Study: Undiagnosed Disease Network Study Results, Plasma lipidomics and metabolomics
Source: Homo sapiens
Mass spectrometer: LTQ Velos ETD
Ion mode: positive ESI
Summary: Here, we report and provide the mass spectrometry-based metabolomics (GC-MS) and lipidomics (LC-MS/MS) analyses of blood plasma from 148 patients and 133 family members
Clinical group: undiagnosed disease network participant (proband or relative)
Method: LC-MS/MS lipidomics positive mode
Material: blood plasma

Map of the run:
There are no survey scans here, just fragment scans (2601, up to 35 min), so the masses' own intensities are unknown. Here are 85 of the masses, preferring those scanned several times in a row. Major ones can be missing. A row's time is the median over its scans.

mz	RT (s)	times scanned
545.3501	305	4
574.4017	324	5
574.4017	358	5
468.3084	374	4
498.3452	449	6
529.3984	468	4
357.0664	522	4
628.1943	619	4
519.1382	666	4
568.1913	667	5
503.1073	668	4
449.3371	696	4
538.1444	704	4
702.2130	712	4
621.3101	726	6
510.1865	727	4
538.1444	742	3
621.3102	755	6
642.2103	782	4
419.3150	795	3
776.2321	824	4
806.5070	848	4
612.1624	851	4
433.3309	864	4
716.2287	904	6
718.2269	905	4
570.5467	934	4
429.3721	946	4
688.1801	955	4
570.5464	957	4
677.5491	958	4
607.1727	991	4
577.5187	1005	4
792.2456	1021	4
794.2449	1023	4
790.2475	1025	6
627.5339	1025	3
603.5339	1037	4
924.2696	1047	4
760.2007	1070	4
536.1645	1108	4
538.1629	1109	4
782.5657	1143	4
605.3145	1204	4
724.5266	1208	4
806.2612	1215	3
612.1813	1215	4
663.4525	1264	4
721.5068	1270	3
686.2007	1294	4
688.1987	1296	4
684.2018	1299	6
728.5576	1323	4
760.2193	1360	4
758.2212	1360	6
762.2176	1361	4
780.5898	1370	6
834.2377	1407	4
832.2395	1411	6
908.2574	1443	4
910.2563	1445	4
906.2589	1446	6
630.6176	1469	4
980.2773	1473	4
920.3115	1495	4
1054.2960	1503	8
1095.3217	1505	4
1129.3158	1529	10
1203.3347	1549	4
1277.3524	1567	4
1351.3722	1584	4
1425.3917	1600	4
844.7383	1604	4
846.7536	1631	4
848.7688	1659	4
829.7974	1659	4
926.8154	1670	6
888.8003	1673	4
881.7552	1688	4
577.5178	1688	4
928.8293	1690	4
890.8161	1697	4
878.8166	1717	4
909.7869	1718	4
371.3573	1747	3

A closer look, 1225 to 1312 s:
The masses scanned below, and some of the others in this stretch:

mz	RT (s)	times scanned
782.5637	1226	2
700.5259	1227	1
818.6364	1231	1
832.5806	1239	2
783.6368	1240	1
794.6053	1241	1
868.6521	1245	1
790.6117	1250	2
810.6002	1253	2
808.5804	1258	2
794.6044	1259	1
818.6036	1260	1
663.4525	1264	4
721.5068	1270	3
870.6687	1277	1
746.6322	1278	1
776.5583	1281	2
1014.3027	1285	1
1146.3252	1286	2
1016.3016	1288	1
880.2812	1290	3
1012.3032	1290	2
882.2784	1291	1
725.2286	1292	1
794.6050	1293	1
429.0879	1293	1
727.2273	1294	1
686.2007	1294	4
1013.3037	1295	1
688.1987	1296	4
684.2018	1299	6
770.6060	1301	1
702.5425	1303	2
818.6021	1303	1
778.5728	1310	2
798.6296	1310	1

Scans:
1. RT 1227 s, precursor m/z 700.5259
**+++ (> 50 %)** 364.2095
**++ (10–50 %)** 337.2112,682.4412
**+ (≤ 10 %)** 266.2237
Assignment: Best ion formula, uncertain: C39H75NO7P+. This scan alone may not settle the call.

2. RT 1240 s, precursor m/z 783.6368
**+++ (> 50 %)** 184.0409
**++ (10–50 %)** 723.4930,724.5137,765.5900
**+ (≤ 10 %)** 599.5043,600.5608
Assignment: Composition C45H88N2O6P+; not identified further. This scan alone may not settle the call.

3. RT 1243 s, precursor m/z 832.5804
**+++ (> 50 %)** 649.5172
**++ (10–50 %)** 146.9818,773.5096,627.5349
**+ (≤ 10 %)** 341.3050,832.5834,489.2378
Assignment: Tentatively the lipid PC 38:4 (C46H84NO8P, [M+Na]+). Confidence 0.50.
Assigned peaks:
  146.9818 C2H5NaO4P+
  341.3050 C21H41O3+
  489.2378 C25H39NaO6P+
  773.5096 C43H75NaO8P+
  832.5834 C46H84NNaO8P+ (precursor)

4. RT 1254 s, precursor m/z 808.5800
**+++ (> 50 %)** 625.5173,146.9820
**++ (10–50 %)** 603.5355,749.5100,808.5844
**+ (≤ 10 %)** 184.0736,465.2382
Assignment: Best ion formula, uncertain: C44H84NNaO8P+. Confidence 0.64.
Assigned peaks:
  146.9820 C2H5NaO4P+
  465.2382 C23H39NaO6P+
  603.5355 C39H71O4+
  749.5100 C41H75NaO8P+
  808.5844 C44H84NNaO8P+ (precursor)

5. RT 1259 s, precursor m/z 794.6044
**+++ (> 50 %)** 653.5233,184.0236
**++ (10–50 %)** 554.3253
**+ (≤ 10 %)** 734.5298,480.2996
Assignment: Best ion formula, uncertain: C46H85NO7P+. This ion alone may not settle the call.

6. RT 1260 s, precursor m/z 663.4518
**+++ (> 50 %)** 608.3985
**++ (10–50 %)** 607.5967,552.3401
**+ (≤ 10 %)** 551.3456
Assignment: [M+H]+ of C42H63O4P, probably Tris(2,4-di-tert-butylphenyl)phosphate, CC(C)(C)c1ccc(OP(=O)(Oc2ccc(C(C)(C)C)cc2C(C)(C)C)Oc2ccc(C(C)(C)C)cc2C(C)(C)C)c(C(C)(C)C)c1. Confidence 0.78. Class: Organic phosphoric acids and derivatives. This scan alone may not settle the call.
Ranked candidates for C42H63O4P [M+H]+:
  Tris(2,4-di-tert-butylphenyl)phosphate, CC(C)(C)c1ccc(OP(=O)(Oc2ccc(C(C)(C)C)cc2C(C)(C)C)Oc2ccc(C(C)(C)C)cc2C(C)(C)C)c(C(C)(C)C)c1 (78%)
  something else (22%)
Assigned peaks:
  608.3985 C38H57O4P+•

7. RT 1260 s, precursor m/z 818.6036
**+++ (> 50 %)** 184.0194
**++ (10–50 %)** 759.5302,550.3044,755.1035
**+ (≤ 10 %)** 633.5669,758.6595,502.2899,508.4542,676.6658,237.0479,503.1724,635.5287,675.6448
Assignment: Best ion formula, uncertain: C48H85NO7P+. This scan alone may not settle the call. Some main peaks are unassigned, so the spectrum may be mixed.

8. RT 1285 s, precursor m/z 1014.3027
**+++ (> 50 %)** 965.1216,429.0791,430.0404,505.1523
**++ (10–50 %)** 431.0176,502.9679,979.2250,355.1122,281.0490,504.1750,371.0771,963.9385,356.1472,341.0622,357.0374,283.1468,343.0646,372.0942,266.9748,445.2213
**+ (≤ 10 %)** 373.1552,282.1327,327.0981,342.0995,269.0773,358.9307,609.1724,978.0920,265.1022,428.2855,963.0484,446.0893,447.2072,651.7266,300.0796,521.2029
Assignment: Likely siloxane background ion. This scan alone may not settle the call. Confidence 0.93.

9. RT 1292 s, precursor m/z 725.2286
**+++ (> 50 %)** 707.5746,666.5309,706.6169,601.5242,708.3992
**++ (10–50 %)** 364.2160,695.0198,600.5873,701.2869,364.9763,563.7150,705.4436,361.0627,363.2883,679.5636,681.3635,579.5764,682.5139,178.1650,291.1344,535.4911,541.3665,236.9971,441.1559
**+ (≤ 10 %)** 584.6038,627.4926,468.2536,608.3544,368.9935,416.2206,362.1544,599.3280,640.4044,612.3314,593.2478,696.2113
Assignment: Best ion formula, uncertain: C33H41O18+. Some main peaks are unassigned, so the spectrum may be mixed.

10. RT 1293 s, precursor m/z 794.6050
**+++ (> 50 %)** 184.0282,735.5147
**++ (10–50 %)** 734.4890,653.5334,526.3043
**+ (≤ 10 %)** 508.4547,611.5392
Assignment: Best ion formula, uncertain: C46H85NO7P+. Confidence 0.73.
Assigned peaks:
  184.0282 C8H9O3P+•
  526.3043 C28H47O7P+•

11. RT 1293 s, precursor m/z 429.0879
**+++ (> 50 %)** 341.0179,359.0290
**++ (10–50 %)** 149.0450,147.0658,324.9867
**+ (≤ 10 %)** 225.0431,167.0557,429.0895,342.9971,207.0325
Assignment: Likely siloxane background ion. Confidence 0.95.

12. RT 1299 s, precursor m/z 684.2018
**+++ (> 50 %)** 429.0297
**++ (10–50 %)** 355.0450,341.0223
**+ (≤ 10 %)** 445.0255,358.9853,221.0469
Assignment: Likely siloxane background ion. This scan alone may not settle the call. Confidence 0.93.

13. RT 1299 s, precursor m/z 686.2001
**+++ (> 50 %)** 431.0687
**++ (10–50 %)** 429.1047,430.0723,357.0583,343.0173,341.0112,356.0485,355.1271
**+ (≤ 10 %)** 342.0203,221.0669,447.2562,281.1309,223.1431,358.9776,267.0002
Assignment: Likely siloxane background ion. This scan alone may not settle the call. Confidence 0.93.

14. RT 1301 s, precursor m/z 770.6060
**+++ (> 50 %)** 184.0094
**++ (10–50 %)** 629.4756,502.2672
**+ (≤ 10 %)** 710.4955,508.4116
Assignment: Best ion formula, uncertain: C44H85NO7P+. This scan alone may not settle the call. Some main peaks are unassigned, so the spectrum may be mixed.

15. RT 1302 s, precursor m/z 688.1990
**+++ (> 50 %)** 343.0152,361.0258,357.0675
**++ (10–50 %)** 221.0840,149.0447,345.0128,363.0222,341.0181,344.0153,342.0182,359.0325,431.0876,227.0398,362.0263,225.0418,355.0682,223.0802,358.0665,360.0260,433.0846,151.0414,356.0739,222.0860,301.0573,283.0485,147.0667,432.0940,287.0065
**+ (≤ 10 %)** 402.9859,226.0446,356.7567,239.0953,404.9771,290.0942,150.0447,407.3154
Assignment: Small ions: 149.0447 C5H9O5+, 147.0667 C7H7N4+. No formula scored well. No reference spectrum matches.

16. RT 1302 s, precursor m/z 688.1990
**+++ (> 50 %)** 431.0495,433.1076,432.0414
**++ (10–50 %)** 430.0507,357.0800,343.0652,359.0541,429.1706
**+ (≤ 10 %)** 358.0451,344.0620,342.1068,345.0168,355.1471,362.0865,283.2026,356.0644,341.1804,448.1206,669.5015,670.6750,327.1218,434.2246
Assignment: Tentative formulas, best first: C29H39NO16P+ 0.15. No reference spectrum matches.

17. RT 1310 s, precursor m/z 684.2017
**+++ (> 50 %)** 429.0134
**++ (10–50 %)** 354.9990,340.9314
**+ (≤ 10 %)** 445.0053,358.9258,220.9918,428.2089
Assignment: Likely siloxane background ion. This scan alone may not settle the call. Confidence 0.93.

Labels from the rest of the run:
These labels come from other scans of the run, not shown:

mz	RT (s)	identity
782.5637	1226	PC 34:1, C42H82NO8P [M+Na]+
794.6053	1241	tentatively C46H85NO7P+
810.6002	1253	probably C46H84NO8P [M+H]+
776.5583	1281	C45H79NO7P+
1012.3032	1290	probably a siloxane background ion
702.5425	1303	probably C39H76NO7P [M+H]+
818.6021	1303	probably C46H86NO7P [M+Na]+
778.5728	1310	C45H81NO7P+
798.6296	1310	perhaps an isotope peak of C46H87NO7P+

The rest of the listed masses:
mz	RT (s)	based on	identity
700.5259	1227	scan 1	tentatively C39H75NO7P+
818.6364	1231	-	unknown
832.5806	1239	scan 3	tentatively PC 38:4, C46H84NO8P [M+Na]+
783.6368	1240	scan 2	probably C45H88N2O6P+
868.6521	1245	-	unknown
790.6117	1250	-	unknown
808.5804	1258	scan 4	tentatively C44H84NNaO8P+
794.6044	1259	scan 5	tentatively C46H85NO7P+
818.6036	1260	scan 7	tentatively C48H85NO7P+ (the spectrum may be mixed)
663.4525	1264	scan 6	likely Tris(2,4-di-tert-butylphenyl)phosphate, C42H63O4P [M+H]+, usually a lab contaminant
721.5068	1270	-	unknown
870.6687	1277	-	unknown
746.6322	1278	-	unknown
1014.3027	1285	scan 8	probably a siloxane background ion
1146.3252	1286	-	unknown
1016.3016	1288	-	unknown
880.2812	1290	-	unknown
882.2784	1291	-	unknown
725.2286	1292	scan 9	tentatively C33H41O18+ (the spectrum may be mixed)
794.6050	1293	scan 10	tentatively C46H85NO7P+
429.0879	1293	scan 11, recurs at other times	probably a siloxane background ion (perhaps background, or a peak's tail)
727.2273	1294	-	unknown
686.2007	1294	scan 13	probably a siloxane background ion
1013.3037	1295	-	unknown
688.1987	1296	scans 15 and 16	unknown
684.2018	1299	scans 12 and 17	probably a siloxane background ion
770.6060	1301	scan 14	tentatively C44H85NO7P+ (the spectrum may be mixed)